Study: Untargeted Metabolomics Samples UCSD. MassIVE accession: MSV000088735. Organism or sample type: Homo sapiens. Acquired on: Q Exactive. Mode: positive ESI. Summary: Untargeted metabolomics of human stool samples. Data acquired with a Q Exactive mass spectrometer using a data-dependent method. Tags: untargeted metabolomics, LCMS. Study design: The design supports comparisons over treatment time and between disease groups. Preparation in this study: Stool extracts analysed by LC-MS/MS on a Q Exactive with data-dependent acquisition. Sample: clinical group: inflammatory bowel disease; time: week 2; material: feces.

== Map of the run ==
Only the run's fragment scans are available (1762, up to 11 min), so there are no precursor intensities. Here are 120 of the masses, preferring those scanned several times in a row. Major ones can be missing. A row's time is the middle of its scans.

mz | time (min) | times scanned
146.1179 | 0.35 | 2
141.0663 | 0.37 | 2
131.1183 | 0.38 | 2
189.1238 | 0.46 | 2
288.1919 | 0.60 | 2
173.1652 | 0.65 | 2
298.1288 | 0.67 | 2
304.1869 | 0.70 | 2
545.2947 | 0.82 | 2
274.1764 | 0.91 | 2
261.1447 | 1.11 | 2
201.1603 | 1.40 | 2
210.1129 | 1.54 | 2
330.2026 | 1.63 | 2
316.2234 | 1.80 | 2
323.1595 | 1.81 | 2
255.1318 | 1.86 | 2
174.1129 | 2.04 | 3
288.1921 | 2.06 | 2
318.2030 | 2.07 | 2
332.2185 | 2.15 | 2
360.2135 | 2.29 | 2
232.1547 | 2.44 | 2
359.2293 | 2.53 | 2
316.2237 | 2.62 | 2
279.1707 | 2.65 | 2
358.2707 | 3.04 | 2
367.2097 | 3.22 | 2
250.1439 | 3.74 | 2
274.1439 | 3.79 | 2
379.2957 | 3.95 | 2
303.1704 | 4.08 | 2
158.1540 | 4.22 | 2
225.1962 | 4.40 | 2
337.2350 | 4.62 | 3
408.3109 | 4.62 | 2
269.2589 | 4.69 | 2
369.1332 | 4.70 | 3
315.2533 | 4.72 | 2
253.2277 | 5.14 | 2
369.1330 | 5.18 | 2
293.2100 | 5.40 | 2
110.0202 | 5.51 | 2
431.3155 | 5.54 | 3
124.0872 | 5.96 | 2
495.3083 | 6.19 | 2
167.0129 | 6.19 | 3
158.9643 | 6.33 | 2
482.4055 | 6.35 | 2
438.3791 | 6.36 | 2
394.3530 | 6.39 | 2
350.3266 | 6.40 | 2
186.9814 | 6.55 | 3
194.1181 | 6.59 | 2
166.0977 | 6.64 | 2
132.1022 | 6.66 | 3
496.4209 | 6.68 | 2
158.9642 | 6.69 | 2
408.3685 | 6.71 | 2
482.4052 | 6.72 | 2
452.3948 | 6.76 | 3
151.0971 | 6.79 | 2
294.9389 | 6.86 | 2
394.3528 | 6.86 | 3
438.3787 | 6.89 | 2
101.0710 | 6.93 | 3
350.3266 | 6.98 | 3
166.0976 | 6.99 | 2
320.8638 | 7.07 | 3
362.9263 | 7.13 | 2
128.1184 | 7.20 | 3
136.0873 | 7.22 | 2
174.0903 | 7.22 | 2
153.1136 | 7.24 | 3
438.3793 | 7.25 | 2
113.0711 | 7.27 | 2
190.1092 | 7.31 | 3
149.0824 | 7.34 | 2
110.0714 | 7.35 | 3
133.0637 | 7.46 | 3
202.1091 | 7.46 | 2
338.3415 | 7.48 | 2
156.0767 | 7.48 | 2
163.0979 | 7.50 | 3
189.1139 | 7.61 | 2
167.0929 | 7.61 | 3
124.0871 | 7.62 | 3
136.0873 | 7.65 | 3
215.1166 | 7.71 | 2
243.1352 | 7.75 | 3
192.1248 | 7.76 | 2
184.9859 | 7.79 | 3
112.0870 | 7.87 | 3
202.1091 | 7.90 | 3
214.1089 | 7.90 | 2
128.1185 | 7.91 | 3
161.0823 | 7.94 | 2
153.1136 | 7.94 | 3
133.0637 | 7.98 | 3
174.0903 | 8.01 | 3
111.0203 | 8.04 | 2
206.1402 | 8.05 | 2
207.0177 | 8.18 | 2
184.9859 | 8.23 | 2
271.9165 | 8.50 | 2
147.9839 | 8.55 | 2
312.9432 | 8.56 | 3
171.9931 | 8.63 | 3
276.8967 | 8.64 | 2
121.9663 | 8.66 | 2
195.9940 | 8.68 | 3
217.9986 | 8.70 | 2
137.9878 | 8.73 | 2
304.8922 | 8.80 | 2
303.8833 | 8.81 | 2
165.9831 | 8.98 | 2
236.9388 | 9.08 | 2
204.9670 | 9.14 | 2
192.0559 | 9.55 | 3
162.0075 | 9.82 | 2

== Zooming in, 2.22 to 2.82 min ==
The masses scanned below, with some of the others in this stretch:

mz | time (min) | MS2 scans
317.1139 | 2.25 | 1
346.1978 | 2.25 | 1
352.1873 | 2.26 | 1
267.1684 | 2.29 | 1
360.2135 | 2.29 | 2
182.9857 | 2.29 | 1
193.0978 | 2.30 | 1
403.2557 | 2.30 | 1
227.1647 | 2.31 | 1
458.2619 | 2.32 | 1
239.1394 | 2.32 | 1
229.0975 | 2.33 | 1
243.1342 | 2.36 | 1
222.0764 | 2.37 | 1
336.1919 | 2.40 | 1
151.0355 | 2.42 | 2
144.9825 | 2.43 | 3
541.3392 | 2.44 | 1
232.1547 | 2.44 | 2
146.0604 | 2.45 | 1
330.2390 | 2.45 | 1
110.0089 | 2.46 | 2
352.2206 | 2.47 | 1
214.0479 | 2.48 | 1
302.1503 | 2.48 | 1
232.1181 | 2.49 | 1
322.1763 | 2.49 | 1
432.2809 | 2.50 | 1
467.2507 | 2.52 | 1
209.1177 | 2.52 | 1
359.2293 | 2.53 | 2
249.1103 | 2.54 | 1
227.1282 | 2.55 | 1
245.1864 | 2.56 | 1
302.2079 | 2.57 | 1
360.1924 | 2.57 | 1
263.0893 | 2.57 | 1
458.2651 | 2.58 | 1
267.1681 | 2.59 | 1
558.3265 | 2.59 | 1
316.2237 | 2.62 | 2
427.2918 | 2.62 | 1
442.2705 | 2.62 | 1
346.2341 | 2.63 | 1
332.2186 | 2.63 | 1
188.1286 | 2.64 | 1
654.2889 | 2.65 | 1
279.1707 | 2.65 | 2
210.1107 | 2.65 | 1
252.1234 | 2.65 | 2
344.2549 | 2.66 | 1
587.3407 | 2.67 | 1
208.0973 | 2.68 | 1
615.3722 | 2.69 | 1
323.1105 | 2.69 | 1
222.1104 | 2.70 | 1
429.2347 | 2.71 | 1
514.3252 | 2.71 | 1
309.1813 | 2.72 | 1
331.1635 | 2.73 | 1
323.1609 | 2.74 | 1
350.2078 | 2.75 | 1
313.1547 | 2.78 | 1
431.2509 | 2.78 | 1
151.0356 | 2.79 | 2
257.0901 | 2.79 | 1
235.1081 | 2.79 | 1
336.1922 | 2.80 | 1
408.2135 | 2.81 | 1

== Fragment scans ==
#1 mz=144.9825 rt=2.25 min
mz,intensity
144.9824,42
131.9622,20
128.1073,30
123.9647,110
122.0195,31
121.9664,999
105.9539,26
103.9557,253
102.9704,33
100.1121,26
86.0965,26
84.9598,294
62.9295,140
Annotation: Reads as inorganic or metal-containing ion.

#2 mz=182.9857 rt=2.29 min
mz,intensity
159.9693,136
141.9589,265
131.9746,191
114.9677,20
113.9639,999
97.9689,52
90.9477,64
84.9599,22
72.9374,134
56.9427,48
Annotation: Reads as inorganic or metal-containing ion.

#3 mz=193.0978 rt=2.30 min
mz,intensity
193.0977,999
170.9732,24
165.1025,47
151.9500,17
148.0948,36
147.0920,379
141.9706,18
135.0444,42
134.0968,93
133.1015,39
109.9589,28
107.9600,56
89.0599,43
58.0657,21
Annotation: Likely formula C10H12N2O2 ([M+H]+, ion C10H13N2O2+).
Fragment ions: 58.0657: C3H8N+ loss of C7H5NO2; 134.0968: C9H12N+ loss of CHNO2; 135.0444: C8H7O2+ loss of C2H6N2; 147.0920: C9H11N2+ loss of CH2O2; 165.1025: C9H13N2O+ loss of CO; 193.0977: precursor

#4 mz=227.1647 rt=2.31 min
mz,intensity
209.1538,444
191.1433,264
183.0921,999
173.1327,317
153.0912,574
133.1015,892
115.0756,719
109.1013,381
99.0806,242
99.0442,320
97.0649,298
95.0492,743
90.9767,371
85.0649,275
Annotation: Precursor loses H2O to 209.1538, 2 H2O to 191.1433, 3 H2O to 173.1327. Fragments with one fitting formula: 115.0756 C6H11O2+, 109.1013 C8H13+, 99.0806 C6H11O+, 99.0442 C5H7O2+, 97.0649 C6H9O+, 95.0492 C6H7O+, 85.0649 C5H9O+. Formula: undetermined. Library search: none.

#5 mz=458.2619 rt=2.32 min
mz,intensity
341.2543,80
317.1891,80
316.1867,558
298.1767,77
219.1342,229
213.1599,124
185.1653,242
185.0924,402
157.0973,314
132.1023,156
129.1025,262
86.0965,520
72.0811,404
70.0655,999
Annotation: Best ion formula, uncertain: C20H36N5O7+.
Fragment ions: 70.0655: C4H8N+; 72.0811: C4H10N+; 86.0965: C5H12N+; 129.1025: C6H13N2O+; 132.1023: C6H14NO2+; 157.0973: C7H13N2O2+; 185.0924: C8H13N2O3+; 185.1653: C10H21N2O+; 213.1599: C11H21N2O2+; 219.1342: C9H19N2O4+; 298.1767: C14H24N3O4+ loss of C6H12N2O3; 316.1867: C14H26N3O5+ loss of C6H10N2O2; 341.2543: C17H33N4O3+ loss of C3H3NO4

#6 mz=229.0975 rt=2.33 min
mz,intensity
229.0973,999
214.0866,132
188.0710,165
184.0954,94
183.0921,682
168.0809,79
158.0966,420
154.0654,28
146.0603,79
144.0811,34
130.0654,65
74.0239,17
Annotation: Tentatively CC1=NC(C(=O)O)Cc2c1[nH]c1ccccc21 (C13H12N2O2, [M+H]+).
Fragment ions: 130.0654: C9H8N+ loss of C4H5NO2; 144.0811: C10H10N+ loss of C3H3NO2; 146.0603: C9H8NO+ loss of C4H5NO; 154.0654: C11H8N+ loss of C2H5NO2; 158.0966: C11H12N+ loss of C2HNO2; 168.0809: C12H10N+ loss of CH3NO2; 183.0921: C12H11N2+ loss of CH2O2; 188.0710: C11H10NO2+ loss of C2H3N; 229.0973: precursor
Candidates for C13H12N2O2 [M+H]+, with the chance of each: CC1=NC(C(=O)O)Cc2c1[nH]c1ccccc21, p=56%; something else, p=44%

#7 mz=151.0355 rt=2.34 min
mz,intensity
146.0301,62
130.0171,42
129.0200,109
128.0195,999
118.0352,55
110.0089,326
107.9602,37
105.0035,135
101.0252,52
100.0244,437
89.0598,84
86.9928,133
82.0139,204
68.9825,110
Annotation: Likely magnesium adduct ion: MgC5H7N2O2+.

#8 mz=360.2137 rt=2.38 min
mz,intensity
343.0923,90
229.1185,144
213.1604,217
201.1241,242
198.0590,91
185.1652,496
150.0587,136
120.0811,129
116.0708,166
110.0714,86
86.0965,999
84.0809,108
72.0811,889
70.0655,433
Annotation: Likely formula C16H29N3O6 ([M+H]+, ion C16H30N3O6+).
Fragment ions: 70.0655: C4H8N+; 72.0811: C4H10N+; 84.0809: C5H10N+; 86.0965: C5H12N+; 110.0714: C5H8N3+; 116.0708: C5H10NO2+; 120.0811: C8H10N+; 185.1652: C10H21N2O+ loss of C6H9NO5; 201.1241: C9H17N2O3+ loss of C7H13NO3; 213.1604: C11H21N2O2+ loss of C5H9NO4; 229.1185: C10H17N2O4+ loss of C6H13NO2
Candidates for C16H29N3O6 [M+H]+, with the chance of each: Val-Glu-Ile, CCC(C)C(NC(=O)C(CCC(=O)O)NC(=O)C(N)C(C)C)C(=O)O, p=7%; Glu-Val-Ile, CCC(C)C(NC(=O)C(NC(=O)C(N)CCC(=O)O)C(C)C)C(=O)O, p=3%; something else, p=90%

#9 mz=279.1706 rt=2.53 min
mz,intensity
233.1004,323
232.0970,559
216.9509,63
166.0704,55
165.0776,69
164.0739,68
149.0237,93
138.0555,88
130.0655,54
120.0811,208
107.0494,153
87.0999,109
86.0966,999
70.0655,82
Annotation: [M+H]+ of C15H22N2O3; a weak lead is H-Ile-Phe, CCC(C)C(N)C(=O)NC(Cc1ccccc1)C(=O)O or something close to it. Likely class: Carboxylic acids and derivatives.
Fragment ions: 70.0655: C4H8N+; 86.0966: C5H12N+ loss of C10H11NO3; 107.0494: C7H7O+ loss of C8H16N2O2; 120.0811: C8H10N+ loss of C7H13NO3; 130.0655: C9H8N+ loss of C6H15NO3; 138.0555: C7H8NO2+ loss of C8H15NO; 149.0237: C8H5O3+ loss of C7H18N2

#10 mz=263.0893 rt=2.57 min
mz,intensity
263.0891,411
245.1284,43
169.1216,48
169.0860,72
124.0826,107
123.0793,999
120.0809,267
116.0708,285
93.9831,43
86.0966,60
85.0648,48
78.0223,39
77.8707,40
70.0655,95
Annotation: Fragments with one fitting formula: 120.0809 C8H10N+, 116.0708 C5H10NO2+, 86.0966 C5H12N+, 70.0655 C4H8N+. Commonly read as 120.0809 (phenylalanine immonium), though other structures fit. Formula: undetermined. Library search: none.

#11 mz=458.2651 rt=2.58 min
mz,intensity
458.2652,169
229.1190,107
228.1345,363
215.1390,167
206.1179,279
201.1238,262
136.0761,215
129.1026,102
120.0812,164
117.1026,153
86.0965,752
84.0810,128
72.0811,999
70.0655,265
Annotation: Best ion formula, uncertain: C25H36N3O5+. This ion alone may not settle the call.
Fragment ions: 70.0655: C4H8N+; 72.0811: C4H10N+; 84.0810: C5H10N+; 86.0965: C5H12N+; 117.1026: C5H13N2O+; 120.0812: C8H10N+; 129.1026: C6H13N2O+; 136.0761: C8H10NO+; 201.1238: C9H17N2O3+; 206.1179: C12H16NO2+; 215.1390: C10H19N2O3+; 228.1345: C10H18N3O3+; 229.1190: C10H17N2O4+; 458.2652: precursor

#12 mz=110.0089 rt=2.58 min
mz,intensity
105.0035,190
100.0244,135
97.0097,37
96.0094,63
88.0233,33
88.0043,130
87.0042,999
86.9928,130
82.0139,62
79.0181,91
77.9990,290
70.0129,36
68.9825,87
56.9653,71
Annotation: Likely magnesium adduct ion: MgC3H4NO2+.

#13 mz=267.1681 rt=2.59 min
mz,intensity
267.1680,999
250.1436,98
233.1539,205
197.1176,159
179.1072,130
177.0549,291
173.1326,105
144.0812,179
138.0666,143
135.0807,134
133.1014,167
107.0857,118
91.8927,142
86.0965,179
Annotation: Likely formula C12H24N2O3 ([M+Na]+, ion C12H24N2NaO3+). This ion alone may not settle the call.
Fragment ions: 86.0965: C5H12N+ loss of C7H12NNaO3; 107.0857: C8H11+; 133.1014: C10H13+; 135.0807: C9H11O+; 144.0812: C10H10N+; 179.1072: C11H15O2+; 197.1176: C11H17O3+; 267.1680: precursor

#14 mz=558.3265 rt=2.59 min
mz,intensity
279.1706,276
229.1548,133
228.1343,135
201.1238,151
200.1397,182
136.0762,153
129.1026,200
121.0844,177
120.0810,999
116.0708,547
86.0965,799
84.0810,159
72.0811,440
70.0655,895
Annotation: Best ion formula, uncertain: C24H44N7O8+. The call may need more than this one scan.
Fragment ions: 70.0655: C4H8N+; 72.0811: C4H10N+; 84.0810: C5H10N+; 86.0965: C5H12N+; 116.0708: C5H10NO2+; 120.0810: C8H10N+; 129.1026: C6H13N2O+; 136.0762: C8H10NO+; 200.1397: C9H18N3O2+; 201.1238: C9H17N2O3+; 228.1343: C10H18N3O3+; 229.1548: C11H21N2O3+; 279.1706: C15H23N2O3+

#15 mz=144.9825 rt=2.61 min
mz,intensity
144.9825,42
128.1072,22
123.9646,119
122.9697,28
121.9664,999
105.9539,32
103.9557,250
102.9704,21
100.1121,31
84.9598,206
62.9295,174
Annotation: Reads as inorganic or metal-containing ion.

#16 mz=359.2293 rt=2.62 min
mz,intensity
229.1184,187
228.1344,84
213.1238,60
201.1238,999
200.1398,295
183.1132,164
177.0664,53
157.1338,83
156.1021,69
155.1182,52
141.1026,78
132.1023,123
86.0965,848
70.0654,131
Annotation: [M+H]+ of C16H30N4O5; a weak lead is Asn-Ile-Leu, CCC(C)C(NC(=O)C(N)CC(N)=O)C(=O)NC(CC(C)C)C(=O)O or something close to it. Likely class: Polypeptides.
Fragment ions: 70.0654: C4H8N+; 86.0965: C5H12N+; 132.1023: C6H14NO2+; 141.1026: C7H13N2O+; 155.1182: C8H15N2O+; 156.1021: C8H14NO2+; 157.1338: C8H17N2O+; 177.0664: C9H9N2O2+; 183.1132: C9H15N2O2+ loss of C7H16N2O3; 200.1398: C9H18N3O2+ loss of C7H13NO3; 201.1238: C9H17N2O3+ loss of C7H14N2O2; 213.1238: C10H17N2O3+ loss of C6H14N2O2; 228.1344: C10H18N3O3+ loss of C6H13NO2; 229.1184: C10H17N2O4+ loss of C6H14N2O

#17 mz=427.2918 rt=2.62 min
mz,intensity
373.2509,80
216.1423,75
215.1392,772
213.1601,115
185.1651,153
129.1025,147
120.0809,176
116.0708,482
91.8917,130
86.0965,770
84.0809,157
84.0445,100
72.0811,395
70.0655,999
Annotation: Best ion formula, uncertain: C21H39N4O5+.
Fragment ions: 70.0655: C4H8N+; 72.0811: C4H10N+; 84.0445: C4H6NO+; 84.0809: C5H10N+; 86.0965: C5H12N+; 116.0708: C5H10NO2+; 120.0809: C8H10N+; 129.1025: C6H13N2O+; 185.1651: C10H21N2O+; 213.1601: C11H21N2O2+; 215.1392: C10H19N2O3+

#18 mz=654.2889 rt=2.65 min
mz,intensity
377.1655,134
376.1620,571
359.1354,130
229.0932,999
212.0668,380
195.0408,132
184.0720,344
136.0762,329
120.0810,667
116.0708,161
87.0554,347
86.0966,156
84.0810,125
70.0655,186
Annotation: Fragments with one fitting formula: 136.0762 C8H10NO+, 120.0810 C8H10N+, 116.0708 C5H10NO2+, 87.0554 C3H7N2O+, 86.0966 C5H12N+, 84.0810 C5H10N+, 70.0655 C4H8N+. Commonly read as 136.0762 (tyrosine immonium), 120.0810 (phenylalanine immonium), 70.0655 (proline immonium), though other structures fit. Formula: undetermined. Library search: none.

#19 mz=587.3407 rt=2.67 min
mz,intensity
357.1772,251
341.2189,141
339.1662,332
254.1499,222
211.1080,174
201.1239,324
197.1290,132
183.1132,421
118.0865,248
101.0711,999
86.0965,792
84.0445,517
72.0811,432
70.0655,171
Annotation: Likely formula C26H46N6O9 ([M+H]+, ion C26H47N6O9+).
Fragment ions: 70.0655: C4H8N+; 72.0811: C4H10N+; 84.0445: C4H6NO+; 86.0965: C5H12N+; 101.0711: C4H9N2O+; 118.0865: C5H12NO2+; 183.1132: C9H15N2O2+; 197.1290: C10H17N2O2+; 201.1239: C9H17N2O3+; 211.1080: C10H15N2O3+; 254.1499: C12H20N3O3+; 341.2189: C16H29N4O4+; 357.1772: C15H25N4O6+

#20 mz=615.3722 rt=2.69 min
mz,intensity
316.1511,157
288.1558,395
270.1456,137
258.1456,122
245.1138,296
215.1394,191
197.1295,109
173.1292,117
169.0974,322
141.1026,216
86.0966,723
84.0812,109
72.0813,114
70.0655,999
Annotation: Formula candidates: C28H51N6O9+ 0.77. If right, neutral C28H50N6O9, [M+H]+. Assuming C28H51N6O9+: fragment formulas: 316.1511 C13H22N3O6+, 288.1558 C12H22N3O5+, 270.1456 C12H20N3O4+, 258.1456 C11H20N3O4+, 245.1138 C10H17N2O5+, 215.1394 C10H19N2O3+, 197.1295 C10H17N2O2+, 173.1292 C8H17N2O2+, 169.0974 C8H13N2O2+, 141.1026 C7H13N2O+, 86.0966 C5H12N+, 84.0812 C5H10N+, 72.0813 C4H10N+, 70.0655 C4H8N+. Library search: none.

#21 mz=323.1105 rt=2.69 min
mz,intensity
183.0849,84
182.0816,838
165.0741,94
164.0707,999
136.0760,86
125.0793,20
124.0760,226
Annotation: Fragments with one fitting formula: 136.0760 C8H10NO+, 124.0760 C7H10NO+. Formula: undetermined. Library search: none.

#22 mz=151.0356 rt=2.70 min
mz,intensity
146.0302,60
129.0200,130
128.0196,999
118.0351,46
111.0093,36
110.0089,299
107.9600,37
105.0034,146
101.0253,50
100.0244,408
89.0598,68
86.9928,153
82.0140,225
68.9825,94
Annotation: Likely magnesium adduct ion: MgC5H7N2O2+.

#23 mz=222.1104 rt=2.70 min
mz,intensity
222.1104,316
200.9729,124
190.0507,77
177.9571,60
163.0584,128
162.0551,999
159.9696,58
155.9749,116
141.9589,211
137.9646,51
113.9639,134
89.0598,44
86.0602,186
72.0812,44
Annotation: Best ion formula, uncertain: C10H17NNaO3+. This ion alone may not settle the call. Some main peaks are unassigned, so the spectrum may be mixed.

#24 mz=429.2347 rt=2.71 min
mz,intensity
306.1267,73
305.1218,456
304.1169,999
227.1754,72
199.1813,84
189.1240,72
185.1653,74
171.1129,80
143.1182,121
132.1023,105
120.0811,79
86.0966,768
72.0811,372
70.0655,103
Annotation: Composition C19H33N4O7+; not identified further. A better scan would help confirm this.
Fragment ions: 70.0655: C4H8N+; 72.0811: C4H10N+; 86.0966: C5H12N+; 120.0811: C8H10N+; 132.1023: C6H14NO2+; 143.1182: C7H15N2O+; 171.1129: C8H15N2O2+; 185.1653: C10H21N2O+; 189.1240: C8H17N2O3+; 199.1813: C11H23N2O+; 227.1754: C12H23N2O2+

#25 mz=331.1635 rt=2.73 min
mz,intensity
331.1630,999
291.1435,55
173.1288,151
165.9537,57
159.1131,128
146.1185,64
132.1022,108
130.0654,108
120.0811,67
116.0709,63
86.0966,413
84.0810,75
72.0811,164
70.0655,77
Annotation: Likely formula C16H24N2O4 ([M+Na]+, ion C16H24N2NaO4+). Likely class: Carboxylic acids and derivatives. This ion alone may not settle the call.
Fragment ions: 70.0655: C4H8N+; 72.0811: C4H10N+; 84.0810: C5H10N+; 86.0966: C5H12N+; 116.0709: C5H10NO2+; 120.0811: C8H10N+; 130.0654: C9H8N+; 132.1022: C6H14NO2+ loss of C10H10NNaO2; 146.1185: C7H16NO2+ loss of C9H8NNaO2; 159.1131: C7H15N2O2+ loss of C9H9NaO2; 173.1288: C8H17N2O2+ loss of C8H7NaO2; 331.1630: precursor

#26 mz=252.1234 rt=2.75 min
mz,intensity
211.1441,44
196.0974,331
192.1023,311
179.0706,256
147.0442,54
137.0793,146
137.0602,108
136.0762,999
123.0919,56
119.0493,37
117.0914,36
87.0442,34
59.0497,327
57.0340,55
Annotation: Likely methyl 3-(4-hydroxyphenyl)-2-(propanoylamino)propanoate, CCC(=O)NC(Cc1ccc(O)cc1)C(=O)OC (C13H17NO4, [M+H]+). Likely class: Carboxylic acids and derivatives.
Fragment ions: 57.0340: C3H5O+ loss of C10H13NO3; 59.0497: C3H7O+ loss of C10H11NO3; 136.0762: C8H10NO+ tyrosine immonium; 137.0602: C8H9O2+ loss of C5H9NO2; 147.0442: C9H7O2+ loss of C4H11NO2; 179.0706: C10H11O3+ from *C(Cc1ccc(O)cc1)C(=O)OC; 192.1023: C11H14NO2+ from *C(Cc1ccc(O)cc1)NC(=O)CC; 196.0974: C10H14NO3+ from *NC(Cc1ccc(O)cc1)C(=O)OC
Candidates for C13H17NO4 [M+H]+, with the chance of each: methyl 3-(4-hydroxyphenyl)-2-(propanoylamino)propanoate, CCC(=O)NC(Cc1ccc(O)cc1)C(=O)OC, p=72%; something else, p=28%

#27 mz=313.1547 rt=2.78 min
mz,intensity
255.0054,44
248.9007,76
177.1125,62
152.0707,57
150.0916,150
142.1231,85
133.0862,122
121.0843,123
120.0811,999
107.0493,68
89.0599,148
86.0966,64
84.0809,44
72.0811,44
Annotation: [M+H]+ of C18H20N2O3; probably Phe-Phe, NC(Cc1ccccc1)C(=O)NC(Cc1ccccc1)C(=O)O or a near isomer.
Fragment ions: 72.0811: C4H10N+; 84.0809: C5H10N+; 86.0966: C5H12N+; 107.0493: C7H7O+; 120.0811: C8H10N+ loss of C10H11NO3; 142.1231: C8H16NO+ loss of C10H5NO2; 150.0916: C9H12NO+ loss of C9H9NO2; 152.0707: C8H10NO2+ loss of C10H11NO

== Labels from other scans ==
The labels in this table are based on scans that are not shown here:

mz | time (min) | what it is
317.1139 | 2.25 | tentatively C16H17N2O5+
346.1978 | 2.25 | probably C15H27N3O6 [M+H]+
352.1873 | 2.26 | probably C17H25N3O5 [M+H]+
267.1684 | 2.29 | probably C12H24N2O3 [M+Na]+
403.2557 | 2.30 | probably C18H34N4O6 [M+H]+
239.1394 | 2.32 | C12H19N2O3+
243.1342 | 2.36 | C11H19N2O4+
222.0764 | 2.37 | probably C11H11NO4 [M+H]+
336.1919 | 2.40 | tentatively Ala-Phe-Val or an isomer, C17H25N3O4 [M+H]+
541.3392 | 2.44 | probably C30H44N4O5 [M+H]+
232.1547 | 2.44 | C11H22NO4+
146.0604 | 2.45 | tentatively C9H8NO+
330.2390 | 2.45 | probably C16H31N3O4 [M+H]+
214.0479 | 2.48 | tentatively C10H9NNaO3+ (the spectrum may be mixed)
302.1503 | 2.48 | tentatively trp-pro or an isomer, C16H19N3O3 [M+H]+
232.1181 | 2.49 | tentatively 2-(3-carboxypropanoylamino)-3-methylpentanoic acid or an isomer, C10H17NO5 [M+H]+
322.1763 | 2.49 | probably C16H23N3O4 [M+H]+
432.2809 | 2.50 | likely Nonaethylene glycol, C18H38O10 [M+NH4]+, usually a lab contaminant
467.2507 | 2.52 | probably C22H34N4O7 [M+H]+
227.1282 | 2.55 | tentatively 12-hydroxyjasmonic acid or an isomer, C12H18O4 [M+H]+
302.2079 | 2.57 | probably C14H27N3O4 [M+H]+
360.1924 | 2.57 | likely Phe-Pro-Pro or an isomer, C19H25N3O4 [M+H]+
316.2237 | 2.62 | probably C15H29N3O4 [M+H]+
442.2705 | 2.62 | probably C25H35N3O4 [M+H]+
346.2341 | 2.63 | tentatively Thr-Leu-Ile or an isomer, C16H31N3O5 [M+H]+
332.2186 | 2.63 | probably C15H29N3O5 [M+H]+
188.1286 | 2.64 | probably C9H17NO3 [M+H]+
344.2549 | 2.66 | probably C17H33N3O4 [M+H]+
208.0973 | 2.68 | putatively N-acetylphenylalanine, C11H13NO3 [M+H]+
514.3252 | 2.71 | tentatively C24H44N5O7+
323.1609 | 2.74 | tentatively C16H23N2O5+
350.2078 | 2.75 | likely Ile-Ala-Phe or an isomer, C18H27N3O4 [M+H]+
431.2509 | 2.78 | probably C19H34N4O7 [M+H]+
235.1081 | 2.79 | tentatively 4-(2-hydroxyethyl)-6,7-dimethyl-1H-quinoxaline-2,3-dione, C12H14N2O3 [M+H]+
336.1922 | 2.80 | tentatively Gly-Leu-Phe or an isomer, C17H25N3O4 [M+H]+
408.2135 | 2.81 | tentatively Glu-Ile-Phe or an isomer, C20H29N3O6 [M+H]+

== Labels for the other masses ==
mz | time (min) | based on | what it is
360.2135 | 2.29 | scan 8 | probably C16H29N3O6 [M+H]+
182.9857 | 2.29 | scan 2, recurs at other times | probably an inorganic or metal-containing ion (perhaps background, or a peak's tail)
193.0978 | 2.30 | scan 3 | probably C10H12N2O2 [M+H]+
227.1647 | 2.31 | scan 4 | unlabelled
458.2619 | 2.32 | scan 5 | tentatively C20H36N5O7+
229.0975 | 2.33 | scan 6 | tentatively CC1=NC(C(=O)O)Cc2c1[nH]c1ccccc21, C13H12N2O2 [M+H]+
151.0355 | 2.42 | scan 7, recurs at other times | probably a magnesium adduct ion (perhaps background, or a peak's tail)
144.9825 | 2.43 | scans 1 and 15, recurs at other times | probably an inorganic or metal-containing ion (perhaps background, or a peak's tail)
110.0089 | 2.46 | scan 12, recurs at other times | probably a magnesium adduct ion (perhaps background, or a peak's tail)
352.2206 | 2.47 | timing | probably [M+Na]+ of the molecule that gives 330.2390 (C16H31N3O4)
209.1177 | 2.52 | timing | probably [M+H-H2O]+ of the molecule that gives 227.1282 (tentatively 12-hydroxyjasmonic acid or an isomer)
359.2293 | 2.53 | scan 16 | tentatively Asn-Ile-Leu or an isomer, C16H30N4O5 [M+H]+
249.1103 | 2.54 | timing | probably [M+Na]+ of the molecule that gives 227.1282 (tentatively 12-hydroxyjasmonic acid or an isomer)
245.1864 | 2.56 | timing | probably [M+H]+ of the molecule that gives 267.1681 (C12H24N2O3)
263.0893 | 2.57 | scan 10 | unlabelled
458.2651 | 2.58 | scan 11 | tentatively C25H36N3O5+
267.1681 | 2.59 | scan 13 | probably C12H24N2O3 [M+Na]+
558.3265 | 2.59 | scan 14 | tentatively C24H44N7O8+
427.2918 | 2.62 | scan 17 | tentatively C21H39N4O5+
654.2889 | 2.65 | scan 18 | unlabelled
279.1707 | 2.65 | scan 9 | tentatively H-Ile-Phe or an isomer, C15H22N2O3 [M+H]+
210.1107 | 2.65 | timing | probably [M+Na]+ of the molecule that gives 188.1286 (C9H17NO3)
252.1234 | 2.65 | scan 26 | likely methyl 3-(4-hydroxyphenyl)-2-(propanoylamino)propanoate, C13H17NO4 [M+H]+
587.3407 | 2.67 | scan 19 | probably C26H46N6O9 [M+H]+
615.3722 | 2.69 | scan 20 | unlabelled
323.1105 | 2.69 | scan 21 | unlabelled
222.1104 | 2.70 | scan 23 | tentatively C10H17NNaO3+ (the spectrum may be mixed)
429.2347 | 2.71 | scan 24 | probably C19H33N4O7+
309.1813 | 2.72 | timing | probably [M+H]+ of the molecule that gives 331.1635 (C16H24N2O4)
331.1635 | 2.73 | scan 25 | probably C16H24N2O4 [M+Na]+
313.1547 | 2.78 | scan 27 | likely Phe-Phe or an isomer, C18H20N2O3 [M+H]+
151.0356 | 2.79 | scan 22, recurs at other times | probably a magnesium adduct ion (perhaps background, or a peak's tail)
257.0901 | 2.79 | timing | probably [M+Na]+ of the molecule that gives 235.1081 (C12H14N2O3)

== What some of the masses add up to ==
- At 2.45 min, 2 masses probably come from one molecule, C16H31N3O4: 330.2390 [M+H]+ and 352.2206 [M+Na]+.
- At 2.55 min, 3 masses probably come from one molecule, tentatively 12-hydroxyjasmonic acid or an isomer (C12H18O4): 227.1282 [M+H]+, 249.1103 [M+Na]+ and 209.1177 [M+H-H2O]+.
- At 2.59 min, 2 masses probably come from one molecule, C12H24N2O3: 267.1681 [M+Na]+ and 245.1864 [M+H]+.
- At 2.64 min, 2 masses probably come from one molecule, C9H17NO3: 188.1286 [M+H]+ and 210.1107 [M+Na]+.
- At 2.73 min, 2 masses probably come from one molecule, C16H24N2O4: 331.1635 [M+Na]+ and 309.1813 [M+H]+.
- At 2.79 min, 2 masses probably come from one molecule, tentatively 4-(2-hydroxyethyl)-6,7-dimethyl-1H-quinoxaline-2,3-dione (C12H14N2O3): 235.1081 [M+H]+ and 257.0901 [M+Na]+.